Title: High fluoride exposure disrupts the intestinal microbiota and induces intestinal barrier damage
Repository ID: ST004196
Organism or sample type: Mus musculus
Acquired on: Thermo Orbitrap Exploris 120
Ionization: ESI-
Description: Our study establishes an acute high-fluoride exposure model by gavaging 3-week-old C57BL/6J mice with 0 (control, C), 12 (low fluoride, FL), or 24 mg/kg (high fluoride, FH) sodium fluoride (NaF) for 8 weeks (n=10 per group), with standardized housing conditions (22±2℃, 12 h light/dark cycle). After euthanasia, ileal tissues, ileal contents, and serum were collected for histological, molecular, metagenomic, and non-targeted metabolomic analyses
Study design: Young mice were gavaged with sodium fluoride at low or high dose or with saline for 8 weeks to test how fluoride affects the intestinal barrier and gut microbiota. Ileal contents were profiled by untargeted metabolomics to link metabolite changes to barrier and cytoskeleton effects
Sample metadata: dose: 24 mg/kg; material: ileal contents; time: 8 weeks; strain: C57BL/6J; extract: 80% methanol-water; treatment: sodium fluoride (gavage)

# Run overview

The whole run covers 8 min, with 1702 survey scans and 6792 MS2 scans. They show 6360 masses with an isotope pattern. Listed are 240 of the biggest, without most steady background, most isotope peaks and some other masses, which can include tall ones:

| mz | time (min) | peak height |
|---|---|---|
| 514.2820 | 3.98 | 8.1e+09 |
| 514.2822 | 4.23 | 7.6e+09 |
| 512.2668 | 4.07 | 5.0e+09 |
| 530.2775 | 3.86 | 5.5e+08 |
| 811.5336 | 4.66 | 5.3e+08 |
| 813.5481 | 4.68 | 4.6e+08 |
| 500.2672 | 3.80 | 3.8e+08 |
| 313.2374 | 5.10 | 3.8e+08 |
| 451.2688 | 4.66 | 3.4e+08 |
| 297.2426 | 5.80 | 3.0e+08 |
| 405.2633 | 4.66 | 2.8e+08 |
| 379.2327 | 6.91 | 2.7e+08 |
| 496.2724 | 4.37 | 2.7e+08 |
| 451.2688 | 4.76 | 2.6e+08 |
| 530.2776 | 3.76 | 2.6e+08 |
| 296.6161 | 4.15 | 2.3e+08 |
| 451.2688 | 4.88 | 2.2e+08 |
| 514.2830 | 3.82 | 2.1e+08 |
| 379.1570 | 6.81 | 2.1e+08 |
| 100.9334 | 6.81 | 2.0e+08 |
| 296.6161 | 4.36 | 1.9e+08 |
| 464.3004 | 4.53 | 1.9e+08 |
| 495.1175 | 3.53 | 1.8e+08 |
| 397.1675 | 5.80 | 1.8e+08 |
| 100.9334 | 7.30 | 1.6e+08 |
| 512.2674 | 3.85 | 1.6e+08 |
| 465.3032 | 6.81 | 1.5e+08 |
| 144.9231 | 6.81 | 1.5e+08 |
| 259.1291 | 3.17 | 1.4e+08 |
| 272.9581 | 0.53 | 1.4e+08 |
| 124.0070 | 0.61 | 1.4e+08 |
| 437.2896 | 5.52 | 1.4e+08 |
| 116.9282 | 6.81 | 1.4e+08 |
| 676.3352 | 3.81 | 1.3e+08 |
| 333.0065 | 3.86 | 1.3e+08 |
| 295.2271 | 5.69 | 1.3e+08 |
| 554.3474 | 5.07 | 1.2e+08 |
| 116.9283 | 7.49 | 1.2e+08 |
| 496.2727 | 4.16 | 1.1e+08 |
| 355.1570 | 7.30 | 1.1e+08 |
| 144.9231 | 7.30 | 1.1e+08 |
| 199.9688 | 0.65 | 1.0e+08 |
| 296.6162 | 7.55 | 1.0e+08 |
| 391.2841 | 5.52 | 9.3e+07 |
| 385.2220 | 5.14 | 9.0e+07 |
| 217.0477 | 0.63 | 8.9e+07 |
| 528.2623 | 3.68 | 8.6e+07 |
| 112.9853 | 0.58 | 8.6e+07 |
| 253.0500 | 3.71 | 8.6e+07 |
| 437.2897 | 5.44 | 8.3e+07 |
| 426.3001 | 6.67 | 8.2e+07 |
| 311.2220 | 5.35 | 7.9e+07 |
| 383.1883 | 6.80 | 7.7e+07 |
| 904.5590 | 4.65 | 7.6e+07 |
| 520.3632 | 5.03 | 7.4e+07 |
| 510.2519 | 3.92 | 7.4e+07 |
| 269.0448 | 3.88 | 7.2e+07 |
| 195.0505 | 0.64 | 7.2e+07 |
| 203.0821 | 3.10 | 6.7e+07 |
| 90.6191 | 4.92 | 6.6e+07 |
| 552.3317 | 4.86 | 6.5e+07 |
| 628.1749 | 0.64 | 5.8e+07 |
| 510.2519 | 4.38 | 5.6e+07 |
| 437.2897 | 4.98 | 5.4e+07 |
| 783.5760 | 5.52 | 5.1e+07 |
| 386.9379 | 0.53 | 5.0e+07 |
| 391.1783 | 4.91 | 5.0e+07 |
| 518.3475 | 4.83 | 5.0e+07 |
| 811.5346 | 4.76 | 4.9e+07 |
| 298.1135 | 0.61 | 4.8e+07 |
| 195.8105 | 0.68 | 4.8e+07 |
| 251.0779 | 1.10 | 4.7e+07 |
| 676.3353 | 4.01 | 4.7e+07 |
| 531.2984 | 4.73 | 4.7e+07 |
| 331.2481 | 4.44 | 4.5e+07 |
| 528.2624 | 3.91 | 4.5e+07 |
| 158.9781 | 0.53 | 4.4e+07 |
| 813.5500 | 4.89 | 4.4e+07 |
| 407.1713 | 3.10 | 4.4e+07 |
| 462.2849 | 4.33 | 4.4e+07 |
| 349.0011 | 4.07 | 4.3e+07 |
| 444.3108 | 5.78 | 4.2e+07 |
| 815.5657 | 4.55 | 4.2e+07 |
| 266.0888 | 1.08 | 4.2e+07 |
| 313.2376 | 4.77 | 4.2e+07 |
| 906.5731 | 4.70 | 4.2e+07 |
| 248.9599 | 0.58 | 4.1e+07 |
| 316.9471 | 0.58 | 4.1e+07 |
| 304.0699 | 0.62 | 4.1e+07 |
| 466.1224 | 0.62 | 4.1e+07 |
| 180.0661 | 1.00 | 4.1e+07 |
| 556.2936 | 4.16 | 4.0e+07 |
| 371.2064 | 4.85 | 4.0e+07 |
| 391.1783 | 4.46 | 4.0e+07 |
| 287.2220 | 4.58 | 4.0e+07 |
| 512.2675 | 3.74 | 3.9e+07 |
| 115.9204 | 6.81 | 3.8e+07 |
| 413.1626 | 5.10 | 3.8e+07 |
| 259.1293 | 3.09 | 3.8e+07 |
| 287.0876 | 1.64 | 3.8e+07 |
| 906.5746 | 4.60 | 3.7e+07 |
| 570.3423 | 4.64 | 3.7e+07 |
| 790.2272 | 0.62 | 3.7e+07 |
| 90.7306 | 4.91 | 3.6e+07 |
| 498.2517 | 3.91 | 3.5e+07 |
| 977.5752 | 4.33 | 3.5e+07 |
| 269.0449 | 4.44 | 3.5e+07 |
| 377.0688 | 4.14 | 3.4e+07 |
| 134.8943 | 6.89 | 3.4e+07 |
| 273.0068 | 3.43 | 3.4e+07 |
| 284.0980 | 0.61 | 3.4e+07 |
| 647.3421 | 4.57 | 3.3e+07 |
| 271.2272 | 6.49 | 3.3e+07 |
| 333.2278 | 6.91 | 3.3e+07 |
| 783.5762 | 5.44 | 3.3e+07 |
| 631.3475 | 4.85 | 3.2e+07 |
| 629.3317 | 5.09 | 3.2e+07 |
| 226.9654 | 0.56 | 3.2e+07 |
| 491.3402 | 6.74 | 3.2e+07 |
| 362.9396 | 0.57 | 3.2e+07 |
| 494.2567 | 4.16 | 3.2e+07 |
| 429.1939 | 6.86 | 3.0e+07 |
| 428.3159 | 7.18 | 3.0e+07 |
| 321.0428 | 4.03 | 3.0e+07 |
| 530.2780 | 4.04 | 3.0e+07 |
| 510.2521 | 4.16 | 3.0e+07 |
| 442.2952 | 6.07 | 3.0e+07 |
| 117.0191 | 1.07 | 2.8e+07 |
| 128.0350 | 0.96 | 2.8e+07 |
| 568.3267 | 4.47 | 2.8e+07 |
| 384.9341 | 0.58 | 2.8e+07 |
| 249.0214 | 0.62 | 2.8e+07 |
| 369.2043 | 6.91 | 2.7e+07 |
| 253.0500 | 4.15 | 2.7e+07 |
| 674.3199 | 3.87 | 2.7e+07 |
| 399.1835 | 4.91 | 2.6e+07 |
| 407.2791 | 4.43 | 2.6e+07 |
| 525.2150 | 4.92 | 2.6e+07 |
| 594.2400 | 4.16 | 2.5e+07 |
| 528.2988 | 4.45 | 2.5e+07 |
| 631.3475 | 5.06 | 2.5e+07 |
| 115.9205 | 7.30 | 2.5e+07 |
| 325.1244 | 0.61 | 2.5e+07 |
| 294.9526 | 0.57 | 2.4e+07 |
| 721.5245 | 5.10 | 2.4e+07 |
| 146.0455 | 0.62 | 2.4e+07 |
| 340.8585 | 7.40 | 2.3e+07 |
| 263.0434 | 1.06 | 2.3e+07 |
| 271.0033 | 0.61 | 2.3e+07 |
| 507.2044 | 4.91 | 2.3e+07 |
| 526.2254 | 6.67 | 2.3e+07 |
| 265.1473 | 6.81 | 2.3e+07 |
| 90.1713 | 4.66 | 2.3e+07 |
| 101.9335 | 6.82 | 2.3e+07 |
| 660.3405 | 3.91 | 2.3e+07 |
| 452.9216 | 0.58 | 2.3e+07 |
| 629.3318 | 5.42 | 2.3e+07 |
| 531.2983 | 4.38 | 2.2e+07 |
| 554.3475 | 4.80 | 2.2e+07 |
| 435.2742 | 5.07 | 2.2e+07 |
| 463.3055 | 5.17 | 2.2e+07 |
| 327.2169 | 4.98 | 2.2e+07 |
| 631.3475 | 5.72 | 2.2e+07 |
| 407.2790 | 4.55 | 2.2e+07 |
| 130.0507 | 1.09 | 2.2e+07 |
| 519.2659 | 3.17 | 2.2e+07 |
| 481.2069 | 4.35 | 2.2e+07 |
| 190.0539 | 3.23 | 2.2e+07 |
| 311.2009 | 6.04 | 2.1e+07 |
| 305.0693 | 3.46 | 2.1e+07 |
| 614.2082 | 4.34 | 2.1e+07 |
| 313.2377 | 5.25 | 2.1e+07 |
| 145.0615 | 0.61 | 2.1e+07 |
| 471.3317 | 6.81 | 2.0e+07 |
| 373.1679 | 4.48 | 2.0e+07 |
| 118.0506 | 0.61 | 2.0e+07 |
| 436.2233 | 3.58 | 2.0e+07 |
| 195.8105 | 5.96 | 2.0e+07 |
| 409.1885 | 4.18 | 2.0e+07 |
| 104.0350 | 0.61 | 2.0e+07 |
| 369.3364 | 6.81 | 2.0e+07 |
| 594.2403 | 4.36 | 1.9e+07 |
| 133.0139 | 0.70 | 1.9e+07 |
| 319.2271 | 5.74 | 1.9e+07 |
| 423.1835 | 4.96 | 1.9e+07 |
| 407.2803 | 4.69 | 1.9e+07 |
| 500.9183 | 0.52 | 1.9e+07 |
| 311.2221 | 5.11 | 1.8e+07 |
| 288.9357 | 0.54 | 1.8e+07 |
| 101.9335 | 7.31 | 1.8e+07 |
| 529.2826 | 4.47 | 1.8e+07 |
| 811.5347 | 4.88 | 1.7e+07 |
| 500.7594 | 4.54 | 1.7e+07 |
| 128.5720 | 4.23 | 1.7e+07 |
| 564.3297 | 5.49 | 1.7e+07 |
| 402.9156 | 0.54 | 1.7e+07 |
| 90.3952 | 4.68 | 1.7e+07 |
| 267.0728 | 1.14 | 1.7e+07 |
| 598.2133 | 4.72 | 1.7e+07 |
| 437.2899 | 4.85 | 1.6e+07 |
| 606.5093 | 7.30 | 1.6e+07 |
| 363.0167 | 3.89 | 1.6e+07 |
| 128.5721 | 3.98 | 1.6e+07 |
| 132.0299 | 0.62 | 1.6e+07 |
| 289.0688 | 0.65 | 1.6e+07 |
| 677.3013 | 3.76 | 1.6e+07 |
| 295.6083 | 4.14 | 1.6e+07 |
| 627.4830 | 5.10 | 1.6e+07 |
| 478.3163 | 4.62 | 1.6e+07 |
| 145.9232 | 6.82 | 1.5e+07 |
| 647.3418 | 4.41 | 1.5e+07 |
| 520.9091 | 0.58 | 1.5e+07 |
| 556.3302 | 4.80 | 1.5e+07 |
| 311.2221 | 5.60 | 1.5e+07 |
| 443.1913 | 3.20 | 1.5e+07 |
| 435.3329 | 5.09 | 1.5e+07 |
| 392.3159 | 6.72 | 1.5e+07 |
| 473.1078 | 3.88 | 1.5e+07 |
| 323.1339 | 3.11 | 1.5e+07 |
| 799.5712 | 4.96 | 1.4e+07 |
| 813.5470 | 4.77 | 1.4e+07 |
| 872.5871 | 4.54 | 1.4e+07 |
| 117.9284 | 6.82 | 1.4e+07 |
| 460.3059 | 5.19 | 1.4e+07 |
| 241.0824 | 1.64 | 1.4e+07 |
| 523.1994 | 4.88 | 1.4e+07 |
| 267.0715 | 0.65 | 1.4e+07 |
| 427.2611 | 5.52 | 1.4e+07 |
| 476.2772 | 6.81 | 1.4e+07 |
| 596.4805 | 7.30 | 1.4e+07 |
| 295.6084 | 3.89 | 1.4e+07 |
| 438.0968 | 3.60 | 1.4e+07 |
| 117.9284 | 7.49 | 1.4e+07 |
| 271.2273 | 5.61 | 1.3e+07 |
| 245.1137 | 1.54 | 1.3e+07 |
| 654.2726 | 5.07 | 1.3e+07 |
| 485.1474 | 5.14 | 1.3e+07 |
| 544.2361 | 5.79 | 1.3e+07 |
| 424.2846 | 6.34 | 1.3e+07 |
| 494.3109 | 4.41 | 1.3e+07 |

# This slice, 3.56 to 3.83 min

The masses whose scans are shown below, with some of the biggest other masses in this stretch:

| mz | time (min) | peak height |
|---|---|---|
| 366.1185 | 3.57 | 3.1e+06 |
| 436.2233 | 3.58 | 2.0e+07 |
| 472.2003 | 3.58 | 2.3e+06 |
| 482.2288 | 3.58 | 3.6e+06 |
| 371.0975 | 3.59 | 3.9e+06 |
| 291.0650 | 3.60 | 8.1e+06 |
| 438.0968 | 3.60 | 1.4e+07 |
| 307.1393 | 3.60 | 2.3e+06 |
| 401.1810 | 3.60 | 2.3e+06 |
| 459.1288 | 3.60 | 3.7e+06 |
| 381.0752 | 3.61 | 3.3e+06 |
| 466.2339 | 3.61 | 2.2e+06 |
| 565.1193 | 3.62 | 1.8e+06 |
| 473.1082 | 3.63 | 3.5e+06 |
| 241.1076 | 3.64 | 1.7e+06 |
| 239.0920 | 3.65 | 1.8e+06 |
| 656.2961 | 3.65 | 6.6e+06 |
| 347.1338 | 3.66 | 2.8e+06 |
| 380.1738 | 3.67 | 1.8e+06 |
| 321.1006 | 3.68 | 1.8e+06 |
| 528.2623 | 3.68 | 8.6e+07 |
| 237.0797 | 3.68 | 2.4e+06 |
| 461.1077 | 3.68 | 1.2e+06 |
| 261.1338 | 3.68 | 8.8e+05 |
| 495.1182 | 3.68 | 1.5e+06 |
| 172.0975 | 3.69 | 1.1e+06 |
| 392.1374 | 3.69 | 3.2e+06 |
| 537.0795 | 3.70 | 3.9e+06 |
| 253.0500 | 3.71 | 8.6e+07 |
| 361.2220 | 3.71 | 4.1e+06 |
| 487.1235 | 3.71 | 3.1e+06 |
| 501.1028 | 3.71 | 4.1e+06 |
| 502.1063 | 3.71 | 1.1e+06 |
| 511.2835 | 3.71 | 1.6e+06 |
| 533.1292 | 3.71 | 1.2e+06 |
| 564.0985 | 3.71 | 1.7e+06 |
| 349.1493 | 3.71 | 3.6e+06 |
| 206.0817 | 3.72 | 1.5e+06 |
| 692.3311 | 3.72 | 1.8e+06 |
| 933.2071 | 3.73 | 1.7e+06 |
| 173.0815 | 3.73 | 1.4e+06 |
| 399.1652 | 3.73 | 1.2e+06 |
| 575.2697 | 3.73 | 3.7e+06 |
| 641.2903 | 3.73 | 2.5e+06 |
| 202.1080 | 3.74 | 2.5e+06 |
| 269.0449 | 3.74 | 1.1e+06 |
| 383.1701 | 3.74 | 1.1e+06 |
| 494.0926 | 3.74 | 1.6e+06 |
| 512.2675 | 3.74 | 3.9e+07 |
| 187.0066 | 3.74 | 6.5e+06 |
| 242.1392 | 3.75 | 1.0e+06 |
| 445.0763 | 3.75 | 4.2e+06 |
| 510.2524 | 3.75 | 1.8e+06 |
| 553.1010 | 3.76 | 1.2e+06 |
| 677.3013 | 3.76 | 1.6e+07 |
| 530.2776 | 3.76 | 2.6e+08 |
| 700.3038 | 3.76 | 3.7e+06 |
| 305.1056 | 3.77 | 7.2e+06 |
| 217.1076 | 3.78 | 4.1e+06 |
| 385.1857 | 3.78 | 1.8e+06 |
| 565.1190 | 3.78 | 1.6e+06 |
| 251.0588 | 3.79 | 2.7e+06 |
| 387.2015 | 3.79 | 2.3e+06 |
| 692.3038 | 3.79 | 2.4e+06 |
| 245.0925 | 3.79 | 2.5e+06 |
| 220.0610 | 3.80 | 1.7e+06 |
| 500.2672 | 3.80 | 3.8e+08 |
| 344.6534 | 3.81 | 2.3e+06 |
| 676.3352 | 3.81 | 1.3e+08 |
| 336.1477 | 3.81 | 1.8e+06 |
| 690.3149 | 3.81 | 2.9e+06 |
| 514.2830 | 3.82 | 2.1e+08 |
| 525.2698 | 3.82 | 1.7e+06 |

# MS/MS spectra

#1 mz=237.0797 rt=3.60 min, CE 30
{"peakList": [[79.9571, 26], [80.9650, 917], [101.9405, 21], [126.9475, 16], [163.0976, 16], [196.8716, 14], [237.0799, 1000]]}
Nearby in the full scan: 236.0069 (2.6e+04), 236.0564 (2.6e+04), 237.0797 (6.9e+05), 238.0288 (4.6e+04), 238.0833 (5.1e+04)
C9H17O5S-; most likely C9H18O5S as [M-H]-. No structure assigned. Estimated probability 1.00.
Candidates for C9H18O5S [M-H]-, with the chance of each: CCCCCCOC(=O)CCS(=O)(=O)O (in silico), p=0.05 | 1-hydroxy-3-oxononane-1-sulfonic acid, CCCCCCC(=O)CC(O)S(=O)(=O)O, p=0.04 | CCCCCCC(CC(=O)O)S(=O)(=O)O (in silico), p=0.03 | something else, p=0.88
Peak formulas, by exact mass: m/z 237.0799 precursor | m/z 80.9650 HO3S-

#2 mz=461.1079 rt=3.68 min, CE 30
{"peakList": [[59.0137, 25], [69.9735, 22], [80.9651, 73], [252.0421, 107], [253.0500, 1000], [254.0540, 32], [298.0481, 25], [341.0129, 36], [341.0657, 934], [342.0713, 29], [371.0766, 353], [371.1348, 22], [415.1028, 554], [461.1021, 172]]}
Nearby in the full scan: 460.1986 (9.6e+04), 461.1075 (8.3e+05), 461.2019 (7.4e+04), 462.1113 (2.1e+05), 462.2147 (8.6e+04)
Composition C22H21O11-; not identified further. Estimated probability 1.00.
Peak formulas, by exact mass: m/z 415.1028 C21H19O9- | m/z 371.0766 C19H15O8- | m/z 341.0657 C18H13O7- | m/z 253.0500 C15H9O4- | m/z 252.0421 C15H8O4-•

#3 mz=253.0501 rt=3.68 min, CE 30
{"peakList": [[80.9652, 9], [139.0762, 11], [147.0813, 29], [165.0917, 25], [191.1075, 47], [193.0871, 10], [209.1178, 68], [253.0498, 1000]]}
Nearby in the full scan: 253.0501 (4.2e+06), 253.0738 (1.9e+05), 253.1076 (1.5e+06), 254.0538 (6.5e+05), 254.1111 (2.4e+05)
Likely inorganic or metal-containing ion. A better scan would help confirm this. Estimated probability 0.78.

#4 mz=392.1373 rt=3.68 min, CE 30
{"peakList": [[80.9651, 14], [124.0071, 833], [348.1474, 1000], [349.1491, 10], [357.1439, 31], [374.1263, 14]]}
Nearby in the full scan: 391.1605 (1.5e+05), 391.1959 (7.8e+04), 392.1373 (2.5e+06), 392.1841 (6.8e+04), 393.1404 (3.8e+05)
Tentative composition C16H26NO8S-. Estimated probability 0.64.
Peak formulas, by exact mass: m/z 348.1474 C15H26NO6S- | m/z 124.0071 C2H6NO3S-

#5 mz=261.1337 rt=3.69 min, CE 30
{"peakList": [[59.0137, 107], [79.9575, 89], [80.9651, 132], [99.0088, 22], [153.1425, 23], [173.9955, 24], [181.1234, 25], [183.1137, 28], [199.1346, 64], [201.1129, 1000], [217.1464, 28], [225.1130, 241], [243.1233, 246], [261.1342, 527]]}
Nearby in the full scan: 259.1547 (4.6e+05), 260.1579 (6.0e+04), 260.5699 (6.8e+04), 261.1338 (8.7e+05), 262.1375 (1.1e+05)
Composition C12H21O6-; not identified further. Estimated probability 1.00.
Peak formulas, by exact mass: m/z 261.1342 precursor | m/z 243.1233 C12H19O5- | m/z 225.1130 C12H17O4- | m/z 201.1129 C10H17O4- | m/z 59.0137 C2H3O2-

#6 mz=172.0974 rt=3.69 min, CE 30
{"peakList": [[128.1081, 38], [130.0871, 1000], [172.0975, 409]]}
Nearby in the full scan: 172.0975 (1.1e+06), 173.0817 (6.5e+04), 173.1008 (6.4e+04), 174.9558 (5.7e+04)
[M-H]- of C8H15NO3; a weak lead is N-acetyl-l-leucine, CC(=O)NC(CC(C)C)C(=O)O or something close to it. Estimated probability 0.52. Class: Carboxylic acids and derivatives.
Peak formulas, by exact mass: m/z 172.0975 precursor | m/z 130.0871 C6H12NO2-

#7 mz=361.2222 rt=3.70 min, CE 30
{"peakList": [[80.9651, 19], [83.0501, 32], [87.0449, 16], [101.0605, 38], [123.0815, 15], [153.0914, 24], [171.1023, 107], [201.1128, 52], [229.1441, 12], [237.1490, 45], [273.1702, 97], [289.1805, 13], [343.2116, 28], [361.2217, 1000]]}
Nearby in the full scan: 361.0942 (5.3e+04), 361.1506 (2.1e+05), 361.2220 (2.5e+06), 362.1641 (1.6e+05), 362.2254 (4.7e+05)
C18H33O7-; most likely C18H34O7 as [M-H]-. No structure assigned. Estimated probability 0.99.
Peak formulas, by exact mass: m/z 361.2217 precursor | m/z 343.2116 C18H31O6- | m/z 289.1805 C18H25O3- | m/z 273.1702 C14H25O5- | m/z 229.1441 C12H21O4- | m/z 201.1128 C10H17O4- | m/z 171.1023 C9H15O3- | m/z 153.0914 C9H13O2- | m/z 123.0815 C8H11O- | m/z 101.0605 C5H9O2- | m/z 87.0449 C4H7O2- | m/z 83.0501 C5H7O-

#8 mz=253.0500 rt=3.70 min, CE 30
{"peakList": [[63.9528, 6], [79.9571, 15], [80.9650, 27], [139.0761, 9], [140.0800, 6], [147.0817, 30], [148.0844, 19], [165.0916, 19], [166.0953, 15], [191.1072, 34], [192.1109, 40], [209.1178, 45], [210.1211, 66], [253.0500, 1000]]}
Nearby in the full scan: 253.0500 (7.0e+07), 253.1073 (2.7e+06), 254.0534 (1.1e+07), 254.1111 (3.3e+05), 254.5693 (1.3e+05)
Likely inorganic or metal-containing ion. A better scan would help confirm this. Estimated probability 0.78.

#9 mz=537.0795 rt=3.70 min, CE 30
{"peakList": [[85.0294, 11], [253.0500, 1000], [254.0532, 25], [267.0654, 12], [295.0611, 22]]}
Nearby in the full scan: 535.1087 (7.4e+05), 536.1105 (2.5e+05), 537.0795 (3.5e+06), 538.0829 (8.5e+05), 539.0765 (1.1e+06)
[M+Cl]- of C24H22O12; a weak lead is Malonyldaidzin, O=C(O)CC(=O)OCC1OC(Oc2ccc3c(=O)c(-c4ccc(O)cc4)coc3c2)C(O)C(O)C1O or something close to it. Estimated probability 0.60.
Candidates for C24H22O12 [M+Cl]-, with the chance of each: Malonyldaidzin, O=C(O)CC(=O)OCC1OC(Oc2ccc3c(=O)c(-c4ccc(O)cc4)coc3c2)C(O)C(O)C1O, p=0.24 | O=C(O)CC(=O)OCC1OC(Oc2cc(O)c3c(=O)cc(-c4ccccc4)oc3c2)C(O)C(O)C1O, p=0.04 | something else, p=0.72
Peak formulas, by exact mass: m/z 253.0500 C15H9O4-

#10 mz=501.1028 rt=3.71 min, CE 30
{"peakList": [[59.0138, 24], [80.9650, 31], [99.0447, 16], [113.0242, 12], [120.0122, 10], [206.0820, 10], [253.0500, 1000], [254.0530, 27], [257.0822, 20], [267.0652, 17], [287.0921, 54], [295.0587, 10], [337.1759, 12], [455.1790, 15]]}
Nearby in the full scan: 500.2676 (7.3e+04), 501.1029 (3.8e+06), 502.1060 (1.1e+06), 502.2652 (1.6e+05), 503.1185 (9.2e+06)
Appears at about the same time as scan 9, and the two masses fit one molecule, C24H22O12, as [M+Cl]- there and [M-H]- here. The ion is then C24H21O12-.
Candidates for C24H22O12 [M-H]-, with the chance of each: O=C(O)CC(=O)OCC1OC(Oc2cc(O)c3c(=O)c(-c4ccccc4)coc3c2)C(O)C(O)C1O, p=0.06 | Malonyldaidzin, O=C(O)CC(=O)OCC1OC(Oc2ccc3c(=O)c(-c4ccc(O)cc4)coc3c2)C(O)C(O)C1O, p=0.05 | O=C(O)CC(=O)OCC1OC(Oc2cccc3c(=O)c(-c4ccc(O)cc4)coc23)C(O)C(O)C1O, p=0.04 | something else, p=0.85
Peak formulas, by exact mass: m/z 287.0921 C16H15O5- | m/z 253.0500 C15H9O4-

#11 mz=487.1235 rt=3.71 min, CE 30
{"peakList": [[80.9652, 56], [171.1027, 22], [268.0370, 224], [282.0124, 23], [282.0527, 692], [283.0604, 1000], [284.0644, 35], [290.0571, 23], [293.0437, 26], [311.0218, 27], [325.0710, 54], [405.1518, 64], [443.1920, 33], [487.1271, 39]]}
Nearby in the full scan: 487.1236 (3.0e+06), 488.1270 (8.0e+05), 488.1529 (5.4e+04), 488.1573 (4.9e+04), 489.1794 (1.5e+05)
C24H23O11-; most likely C24H24O11 as [M-H]-. No structure assigned. Estimated probability 0.98.
Peak formulas, by exact mass: m/z 487.1271 precursor | m/z 325.0710 C18H13O6- | m/z 283.0604 C16H11O5- | m/z 282.0527 C16H10O5-• | m/z 268.0370 C15H8O5-•

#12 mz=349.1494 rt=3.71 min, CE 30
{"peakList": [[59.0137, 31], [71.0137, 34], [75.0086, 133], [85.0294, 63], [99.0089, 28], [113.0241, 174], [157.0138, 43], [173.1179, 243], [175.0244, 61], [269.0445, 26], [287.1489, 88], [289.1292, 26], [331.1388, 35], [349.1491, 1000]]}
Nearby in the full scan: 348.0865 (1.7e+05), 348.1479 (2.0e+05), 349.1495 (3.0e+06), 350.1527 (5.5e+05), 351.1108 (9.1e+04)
Composition C15H25O9-; not identified further. Estimated probability 1.00.
Peak formulas, by exact mass: m/z 349.1491 precursor | m/z 331.1388 C15H23O8- | m/z 289.1292 C13H21O7- | m/z 287.1489 C14H23O6- | m/z 175.0244 C6H7O6- | m/z 173.1179 C9H17O3- | m/z 157.0138 C6H5O5- | m/z 113.0241 C5H5O3- | m/z 99.0089 C4H3O3- | m/z 85.0294 C4H5O2- | m/z 75.0086 C2H3O3- | m/z 71.0137 C3H3O2- | m/z 59.0137 C2H3O2-

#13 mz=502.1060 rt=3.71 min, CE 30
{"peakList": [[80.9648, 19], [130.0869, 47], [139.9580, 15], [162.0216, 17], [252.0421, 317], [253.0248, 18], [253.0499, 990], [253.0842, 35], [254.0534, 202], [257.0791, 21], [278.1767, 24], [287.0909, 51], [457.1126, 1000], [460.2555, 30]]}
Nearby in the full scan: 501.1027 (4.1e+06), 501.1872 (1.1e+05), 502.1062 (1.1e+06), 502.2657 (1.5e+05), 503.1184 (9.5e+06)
C24H21O12-; most likely C24H22O12 as [M-H]-. No structure assigned. What was isolated is the M+1 isotope of that ion. Estimated probability 0.91.

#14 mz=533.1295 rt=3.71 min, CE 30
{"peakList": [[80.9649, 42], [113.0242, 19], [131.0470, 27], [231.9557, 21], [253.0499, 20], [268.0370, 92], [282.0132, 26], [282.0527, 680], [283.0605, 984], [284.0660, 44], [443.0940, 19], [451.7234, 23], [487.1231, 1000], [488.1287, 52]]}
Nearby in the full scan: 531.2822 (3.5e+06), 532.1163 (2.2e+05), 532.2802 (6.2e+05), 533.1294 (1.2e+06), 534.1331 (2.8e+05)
Comes out with scan 11, and together they fit one molecule, C24H24O11, as [M-H]- there and [M+HCOO]- here. That would make the ion C25H25O13-.
Peak formulas, by exact mass: m/z 487.1231 C24H23O11- | m/z 283.0605 C16H11O5- | m/z 282.0527 C16H10O5-•

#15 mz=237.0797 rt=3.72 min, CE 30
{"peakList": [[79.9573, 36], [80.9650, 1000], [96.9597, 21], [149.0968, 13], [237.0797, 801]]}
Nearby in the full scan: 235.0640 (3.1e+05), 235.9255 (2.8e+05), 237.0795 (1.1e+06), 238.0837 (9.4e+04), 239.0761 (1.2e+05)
C9H17O5S-; most likely C9H18O5S as [M-H]-. No structure assigned. Estimated probability 1.00.
Candidates for C9H18O5S [M-H]-, with the chance of each: CCCCCCOC(=O)CCS(=O)(=O)O (in silico), p=0.05 | 1-hydroxy-3-oxononane-1-sulfonic acid, CCCCCCC(=O)CC(O)S(=O)(=O)O, p=0.04 | CCCCCCC(CC(=O)O)S(=O)(=O)O (in silico), p=0.03 | something else, p=0.88
Peak formulas, by exact mass: m/z 237.0797 precursor | m/z 80.9650 HO3S-

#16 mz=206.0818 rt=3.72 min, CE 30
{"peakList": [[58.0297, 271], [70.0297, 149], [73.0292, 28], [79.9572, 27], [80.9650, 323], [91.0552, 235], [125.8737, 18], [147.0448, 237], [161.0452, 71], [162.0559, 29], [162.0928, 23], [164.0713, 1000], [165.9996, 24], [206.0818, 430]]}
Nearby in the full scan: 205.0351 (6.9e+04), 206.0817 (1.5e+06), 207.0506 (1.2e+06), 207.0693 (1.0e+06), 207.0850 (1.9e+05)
Putatively N-acetylphenylalanine (C11H13NO3, [M-H]-): CC(=O)NC(Cc1ccccc1)C(=O)O.
Peak formulas, by exact mass: m/z 206.0818 precursor | m/z 164.0713 C9H10NO2- | m/z 147.0448 C9H7O2- | m/z 91.0552 C7H7- | m/z 70.0297 C3H4NO- | m/z 58.0297 C2H4NO-

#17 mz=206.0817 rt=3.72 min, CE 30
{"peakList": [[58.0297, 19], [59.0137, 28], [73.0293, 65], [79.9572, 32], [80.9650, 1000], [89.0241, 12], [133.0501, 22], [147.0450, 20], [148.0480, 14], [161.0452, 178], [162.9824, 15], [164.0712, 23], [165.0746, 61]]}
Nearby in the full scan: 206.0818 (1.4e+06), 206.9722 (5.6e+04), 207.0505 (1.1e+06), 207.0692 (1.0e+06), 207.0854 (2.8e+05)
Composition C11H12NO3-; not identified further. Much of the strong signal is not assigned to this ion.

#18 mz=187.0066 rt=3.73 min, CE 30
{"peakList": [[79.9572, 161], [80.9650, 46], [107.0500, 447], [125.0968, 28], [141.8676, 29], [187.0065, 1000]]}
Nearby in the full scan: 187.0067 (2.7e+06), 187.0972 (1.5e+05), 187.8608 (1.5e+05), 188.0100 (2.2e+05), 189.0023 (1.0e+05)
[M-H]- of C7H8O4S, probably p-Cresol sulfate, Cc1ccc(OS(=O)(=O)O)cc1. Estimated probability 0.73. Class: Organic sulfuric acids and derivatives.
Candidates for C7H8O4S [M-H]-, with the chance of each: p-Cresol sulfate, Cc1ccc(OS(=O)(=O)O)cc1, p=0.73 | o-cresol sulfate, Cc1ccccc1OS(=O)(=O)O, p=0.05 | something else, p=0.22
Peak formulas, by exact mass: m/z 187.0065 precursor | m/z 107.0500 C7H7O- | m/z 80.9650 HO3S-

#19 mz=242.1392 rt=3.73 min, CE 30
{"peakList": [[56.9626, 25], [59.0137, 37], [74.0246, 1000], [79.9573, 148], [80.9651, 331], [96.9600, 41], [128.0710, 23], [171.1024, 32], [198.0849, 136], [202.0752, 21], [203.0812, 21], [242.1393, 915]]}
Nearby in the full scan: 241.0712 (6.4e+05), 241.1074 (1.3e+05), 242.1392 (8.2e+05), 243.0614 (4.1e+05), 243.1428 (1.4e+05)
Tentative composition C12H20NO4-. A better scan would help confirm this. Estimated probability 0.81.
Peak formulas, by exact mass: m/z 242.1393 precursor | m/z 74.0246 C2H4NO2-

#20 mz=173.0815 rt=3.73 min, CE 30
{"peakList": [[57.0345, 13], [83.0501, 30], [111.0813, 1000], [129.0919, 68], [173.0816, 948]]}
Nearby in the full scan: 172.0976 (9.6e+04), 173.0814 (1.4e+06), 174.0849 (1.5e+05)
[M-H]- of C8H14O4, probably Suberic acid, O=C(O)CCCCCCC(=O)O. Estimated probability 0.82. Class: Fatty Acyls.
Candidates for C8H14O4 [M-H]-, with the chance of each: Suberic acid, O=C(O)CCCCCCC(=O)O, p=0.82 | something else, p=0.18
Peak formulas, by exact mass: m/z 173.0816 precursor | m/z 129.0919 C7H13O2- | m/z 111.0813 C7H11O-

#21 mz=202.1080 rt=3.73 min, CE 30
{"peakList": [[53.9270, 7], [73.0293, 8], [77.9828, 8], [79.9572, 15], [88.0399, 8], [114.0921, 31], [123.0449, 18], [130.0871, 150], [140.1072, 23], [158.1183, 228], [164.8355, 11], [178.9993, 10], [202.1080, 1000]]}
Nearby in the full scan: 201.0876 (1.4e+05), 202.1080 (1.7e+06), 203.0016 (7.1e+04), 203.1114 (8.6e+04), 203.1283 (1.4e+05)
C9H16NO4-; most likely C9H17NO4 as [M-H]-. No structure assigned. Estimated probability 0.99. Class: Carboxylic acids and derivatives.
Candidates for C9H17NO4 [M-H]-, with the chance of each: N-Lactoyl-leucine (N-Lac-Leu), CC(C)CC(NC(=O)C(C)O)C(=O)O, p=0.24 | N-Lactoyl-isoleucine (N-Lac-Ile), CCC(C)C(NC(=O)C(C)O)C(=O)O (in silico), p=0.04 | something else, p=0.72
Peak formulas, by exact mass: m/z 202.1080 precursor | m/z 158.1183 C8H16NO2- | m/z 140.1072 C8H14NO- | m/z 130.0871 C6H12NO2- | m/z 123.0449 C7H7O2- | m/z 114.0921 C6H12NO-

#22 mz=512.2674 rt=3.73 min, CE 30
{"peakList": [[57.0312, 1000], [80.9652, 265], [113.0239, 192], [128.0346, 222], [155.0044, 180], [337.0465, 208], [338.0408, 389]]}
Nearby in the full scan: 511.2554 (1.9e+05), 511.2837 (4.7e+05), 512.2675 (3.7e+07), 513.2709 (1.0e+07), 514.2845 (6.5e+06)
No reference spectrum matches. No formula scored well. Small ions: 128.0346 C5H6NO3-, 113.0239 C5H5O3-.

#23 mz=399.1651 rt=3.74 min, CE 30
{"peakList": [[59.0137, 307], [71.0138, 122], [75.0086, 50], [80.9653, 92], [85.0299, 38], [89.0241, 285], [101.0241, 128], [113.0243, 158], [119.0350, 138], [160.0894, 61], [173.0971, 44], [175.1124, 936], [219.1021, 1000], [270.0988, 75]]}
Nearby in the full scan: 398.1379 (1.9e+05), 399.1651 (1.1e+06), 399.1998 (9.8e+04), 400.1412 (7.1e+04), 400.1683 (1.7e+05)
C19H27O9-; most likely C19H28O9 as [M-H]-. No structure assigned. Estimated probability 0.97.
Candidates for C19H28O9 [M-H]-, with the chance of each: Hexose +, CC1=CC(=O)CC(C)(C)C1(O)C=CC(=O)COC1OC(CO)C(O)C(O)C1O, p=0.10 | something else, p=0.90
Peak formulas, by exact mass: m/z 219.1021 C13H15O3- | m/z 175.1124 C12H15O- | m/z 173.0971 C12H13O- | m/z 119.0350 C4H7O4- | m/z 113.0243 C5H5O3- | m/z 101.0241 C4H5O3- | m/z 89.0241 C3H5O3- | m/z 75.0086 C2H3O3- | m/z 71.0138 C3H3O2- | m/z 59.0137 C2H3O2-

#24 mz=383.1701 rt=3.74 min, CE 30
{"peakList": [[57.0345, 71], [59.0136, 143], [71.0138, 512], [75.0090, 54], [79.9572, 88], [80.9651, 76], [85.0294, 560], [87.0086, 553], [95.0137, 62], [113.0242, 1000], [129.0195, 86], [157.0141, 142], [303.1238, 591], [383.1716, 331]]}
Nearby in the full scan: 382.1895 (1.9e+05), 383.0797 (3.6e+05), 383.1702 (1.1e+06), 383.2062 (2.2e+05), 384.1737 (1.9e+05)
C19H27O8-; most likely C19H28O8 as [M-H]-. No structure assigned. Estimated probability 0.99.
Peak formulas, by exact mass: m/z 383.1716 precursor | m/z 303.1238 C17H19O5- | m/z 157.0141 C6H5O5- | m/z 129.0195 C5H5O4- | m/z 113.0242 C5H5O3- | m/z 95.0137 C5H3O2- | m/z 87.0086 C3H3O3- | m/z 85.0294 C4H5O2- | m/z 75.0090 C2H3O3- | m/z 71.0138 C3H3O2- | m/z 59.0136 C2H3O2- | m/z 57.0345 C3H5O-

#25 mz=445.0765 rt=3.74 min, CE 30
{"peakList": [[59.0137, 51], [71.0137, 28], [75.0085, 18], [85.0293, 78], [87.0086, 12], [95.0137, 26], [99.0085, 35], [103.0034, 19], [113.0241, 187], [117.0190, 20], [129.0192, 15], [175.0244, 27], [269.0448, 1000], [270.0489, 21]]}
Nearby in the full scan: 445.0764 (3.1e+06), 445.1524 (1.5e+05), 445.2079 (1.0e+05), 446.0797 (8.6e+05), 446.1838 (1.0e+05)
C21H17O11-; most likely C21H18O11 as [M-H]-. No structure assigned. Estimated probability 0.99.
Candidates for C21H18O11 [M-H]-, with the chance of each: 5,7,2'-Trihydroxyflavone 7-glucuronide, O=C(O)C1OC(Oc2cc(O)c3c(=O)cc(-c4ccccc4O)oc3c2)C(O)C(O)C1O, p=0.20 | apigenin-7-O-glucuronide, O=C(O)C1OC(Oc2cc(O)c3c(=O)cc(-c4ccc(O)cc4)oc3c2)C(O)C(O)C1O, p=0.13 | O=C(O)C1OC(Oc2cc(O)c3c(=O)c(-c4ccc(O)cc4)coc3c2)C(O)C(O)C1O, p=0.03 | something else, p=0.64
Peak formulas, by exact mass: m/z 269.0448 C15H9O5- | m/z 113.0241 C5H5O3- | m/z 85.0293 C4H5O2- | m/z 59.0137 C2H3O2-

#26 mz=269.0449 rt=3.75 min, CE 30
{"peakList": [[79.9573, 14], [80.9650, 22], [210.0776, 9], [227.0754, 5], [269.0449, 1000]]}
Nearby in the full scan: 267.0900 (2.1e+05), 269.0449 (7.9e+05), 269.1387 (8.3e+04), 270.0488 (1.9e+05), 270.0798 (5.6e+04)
Appears at about the same time as scan 25, whose fragments include this mass, so it may be a piece broken off in the ion source. Without that clue: Composition C15H9O5-; not identified further. May be an in-source fragment.

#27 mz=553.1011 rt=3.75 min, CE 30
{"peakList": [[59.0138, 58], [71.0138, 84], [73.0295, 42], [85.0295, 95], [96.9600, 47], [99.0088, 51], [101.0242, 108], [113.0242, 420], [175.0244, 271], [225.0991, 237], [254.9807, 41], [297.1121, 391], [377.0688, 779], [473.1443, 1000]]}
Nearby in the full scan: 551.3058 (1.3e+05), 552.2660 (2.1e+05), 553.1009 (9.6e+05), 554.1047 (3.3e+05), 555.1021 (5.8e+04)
C24H25O13S-; most likely C24H26O13S as [M-H]-. No structure assigned. Estimated probability 0.81.
Peak formulas, by exact mass: m/z 473.1443 C24H25O10- | m/z 377.0688 C18H17O7S- | m/z 297.1121 C18H17O4- | m/z 254.9807 C6H7O9S- | m/z 175.0244 C6H7O6- | m/z 113.0242 C5H5O3- | m/z 101.0242 C4H5O3- | m/z 99.0088 C4H3O3- | m/z 96.9600 HO4S- | m/z 85.0295 C4H5O2- | m/z 73.0295 C3H5O2- | m/z 71.0138 C3H3O2- | m/z 59.0138 C2H3O2-

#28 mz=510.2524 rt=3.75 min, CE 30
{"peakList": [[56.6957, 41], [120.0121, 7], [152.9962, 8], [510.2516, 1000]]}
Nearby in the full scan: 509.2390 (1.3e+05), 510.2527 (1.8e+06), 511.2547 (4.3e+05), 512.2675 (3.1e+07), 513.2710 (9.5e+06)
Tentative composition C26H40NO7S-. Another ion of the same compound would help confirm this.

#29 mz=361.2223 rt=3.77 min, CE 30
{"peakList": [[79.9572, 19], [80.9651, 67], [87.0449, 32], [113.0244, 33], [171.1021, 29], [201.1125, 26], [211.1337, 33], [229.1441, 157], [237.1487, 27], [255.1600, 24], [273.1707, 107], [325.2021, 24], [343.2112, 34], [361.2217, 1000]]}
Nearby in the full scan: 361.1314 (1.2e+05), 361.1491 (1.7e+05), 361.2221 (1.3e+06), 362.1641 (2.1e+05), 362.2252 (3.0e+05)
C18H33O7-; most likely C18H34O7 as [M-H]-. No structure assigned. Estimated probability 0.99.
Candidates for C18H34O7 [M-H]-, with the chance of each: CCC(O)C(O)CC(O)C(O)C=CC(O)CCCCCCCC(=O)O (in silico), p=0.07 | CCC(O)C(O)CC1OC(C(O)CCCCCCCC(=O)O)CC1O (in silico), p=0.04 | something else, p=0.89
Peak formulas, by exact mass: m/z 361.2217 precursor | m/z 343.2112 C18H31O6- | m/z 325.2021 C18H29O5- | m/z 273.1707 C14H25O5- | m/z 255.1600 C14H23O4- | m/z 229.1441 C12H21O4- | m/z 211.1337 C12H19O3- | m/z 201.1125 C10H17O4- | m/z 171.1021 C9H15O3- | m/z 113.0244 C5H5O3- | m/z 87.0449 C4H7O2-

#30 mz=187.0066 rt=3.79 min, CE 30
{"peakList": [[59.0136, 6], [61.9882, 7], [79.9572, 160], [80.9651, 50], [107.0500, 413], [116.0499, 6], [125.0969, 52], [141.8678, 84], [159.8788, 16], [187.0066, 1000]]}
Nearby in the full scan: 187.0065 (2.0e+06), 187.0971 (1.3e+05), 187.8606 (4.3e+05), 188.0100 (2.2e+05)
[M-H]- of C7H8O4S, probably p-Cresol sulfate, Cc1ccc(OS(=O)(=O)O)cc1. Estimated probability 0.72. Class: Organic sulfuric acids and derivatives.
Candidates for C7H8O4S [M-H]-, with the chance of each: p-Cresol sulfate, Cc1ccc(OS(=O)(=O)O)cc1, p=0.72 | o-cresol sulfate, Cc1ccccc1OS(=O)(=O)O, p=0.05 | something else, p=0.23
Peak formulas, by exact mass: m/z 187.0066 precursor | m/z 107.0500 C7H7O- | m/z 80.9651 HO3S-

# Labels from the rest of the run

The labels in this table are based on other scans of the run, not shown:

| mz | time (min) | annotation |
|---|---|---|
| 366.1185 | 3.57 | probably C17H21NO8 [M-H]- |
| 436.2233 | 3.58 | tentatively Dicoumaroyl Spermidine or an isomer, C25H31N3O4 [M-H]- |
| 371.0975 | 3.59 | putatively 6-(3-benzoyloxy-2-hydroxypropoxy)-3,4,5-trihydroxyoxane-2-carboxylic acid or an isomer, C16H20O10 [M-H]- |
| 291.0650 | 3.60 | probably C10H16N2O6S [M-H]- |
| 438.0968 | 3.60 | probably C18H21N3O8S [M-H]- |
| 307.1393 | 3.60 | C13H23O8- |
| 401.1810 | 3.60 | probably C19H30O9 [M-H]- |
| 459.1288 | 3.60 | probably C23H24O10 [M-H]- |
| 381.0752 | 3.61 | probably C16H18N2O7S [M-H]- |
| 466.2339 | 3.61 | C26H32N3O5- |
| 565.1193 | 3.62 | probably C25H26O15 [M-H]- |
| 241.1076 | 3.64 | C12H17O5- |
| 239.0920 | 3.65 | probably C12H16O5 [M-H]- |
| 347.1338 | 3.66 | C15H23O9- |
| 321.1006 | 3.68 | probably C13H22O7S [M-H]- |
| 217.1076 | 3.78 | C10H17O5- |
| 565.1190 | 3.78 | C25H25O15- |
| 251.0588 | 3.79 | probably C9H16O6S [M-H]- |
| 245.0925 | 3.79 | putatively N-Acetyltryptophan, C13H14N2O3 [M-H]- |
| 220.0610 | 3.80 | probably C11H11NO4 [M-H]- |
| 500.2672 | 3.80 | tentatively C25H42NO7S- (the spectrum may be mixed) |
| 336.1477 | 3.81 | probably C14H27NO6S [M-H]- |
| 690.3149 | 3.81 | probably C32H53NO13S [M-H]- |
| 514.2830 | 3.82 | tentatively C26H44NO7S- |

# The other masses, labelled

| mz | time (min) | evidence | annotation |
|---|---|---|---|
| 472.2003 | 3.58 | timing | probably [M+Cl]- of the molecule that gives 436.2233 (tentatively Dicoumaroyl Spermidine or an isomer) |
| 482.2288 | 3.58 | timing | probably [M+HCOO]- of the molecule that gives 436.2233 (tentatively Dicoumaroyl Spermidine or an isomer) |
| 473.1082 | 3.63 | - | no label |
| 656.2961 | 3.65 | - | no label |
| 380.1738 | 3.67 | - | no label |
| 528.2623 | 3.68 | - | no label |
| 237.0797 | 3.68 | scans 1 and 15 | probably C9H18O5S [M-H]- |
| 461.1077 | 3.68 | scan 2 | C22H21O11- |
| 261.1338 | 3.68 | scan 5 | C12H21O6- |
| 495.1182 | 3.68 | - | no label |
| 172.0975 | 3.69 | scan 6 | tentatively N-acetyl-l-leucine or an isomer, C8H15NO3 [M-H]- |
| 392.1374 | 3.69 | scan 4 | tentatively C16H26NO8S- |
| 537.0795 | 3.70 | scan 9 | tentatively Malonyldaidzin or an isomer, C24H22O12 [M+Cl]- |
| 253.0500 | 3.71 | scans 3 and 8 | probably an inorganic or metal-containing ion |
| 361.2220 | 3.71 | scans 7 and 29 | probably C18H34O7 [M-H]- |
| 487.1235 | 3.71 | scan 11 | probably C24H24O11 [M-H]- |
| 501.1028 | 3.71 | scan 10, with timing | probably [M-H]- of the molecule that gives 537.0795 (tentatively Malonyldaidzin or an isomer) |
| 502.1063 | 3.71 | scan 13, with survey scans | probably an isotope peak of 501.1028 |
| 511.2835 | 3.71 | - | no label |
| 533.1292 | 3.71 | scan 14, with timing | probably [M+HCOO]- of the molecule that gives 487.1235 (C24H24O11) |
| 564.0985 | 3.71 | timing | probably [M+NO3]- of the molecule that gives 537.0795 (tentatively Malonyldaidzin or an isomer) |
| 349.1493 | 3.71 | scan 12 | C15H25O9- |
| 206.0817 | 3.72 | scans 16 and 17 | putatively N-acetylphenylalanine, C11H13NO3 [M-H]- |
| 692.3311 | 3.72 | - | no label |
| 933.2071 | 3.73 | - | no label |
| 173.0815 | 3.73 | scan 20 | likely Suberic acid, C8H14O4 [M-H]- |
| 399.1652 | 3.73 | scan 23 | probably C19H28O9 [M-H]- |
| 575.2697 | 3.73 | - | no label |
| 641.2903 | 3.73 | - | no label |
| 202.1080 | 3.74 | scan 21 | probably C9H17NO4 [M-H]- |
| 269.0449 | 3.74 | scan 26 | probably C15H9O5- |
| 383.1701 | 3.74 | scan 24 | probably C19H28O8 [M-H]- |
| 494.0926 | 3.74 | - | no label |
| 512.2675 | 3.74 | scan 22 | no label |
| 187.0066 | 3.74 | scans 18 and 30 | likely p-Cresol sulfate, C7H8O4S [M-H]- |
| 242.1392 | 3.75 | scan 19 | tentatively C12H20NO4- |
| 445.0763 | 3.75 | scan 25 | probably C21H18O11 [M-H]- |
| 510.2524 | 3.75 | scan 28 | tentatively C26H40NO7S- |
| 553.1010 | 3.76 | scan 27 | probably C24H26O13S [M-H]- |
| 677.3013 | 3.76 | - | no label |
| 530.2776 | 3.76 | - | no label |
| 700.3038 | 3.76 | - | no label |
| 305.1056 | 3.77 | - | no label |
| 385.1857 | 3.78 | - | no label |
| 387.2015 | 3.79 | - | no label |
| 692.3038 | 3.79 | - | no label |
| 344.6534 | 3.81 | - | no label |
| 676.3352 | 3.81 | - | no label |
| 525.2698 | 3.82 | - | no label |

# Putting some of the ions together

- At 3.58 min, 3 masses probably come from one molecule, tentatively Dicoumaroyl Spermidine or an isomer (C25H31N3O4): 436.2233 [M-H]-, 482.2288 [M+HCOO]- and 472.2003 [M+Cl]-.
- At 3.70 min, 3 masses probably come from one molecule, tentatively Malonyldaidzin or an isomer (C24H22O12): 537.0795 [M+Cl]-, 501.1028 [M-H]- and 564.0985 [M+NO3]-.
- At 3.71 min, 2 masses probably come from one molecule, C24H24O11: 487.1235 [M-H]- and 533.1292 [M+HCOO]-.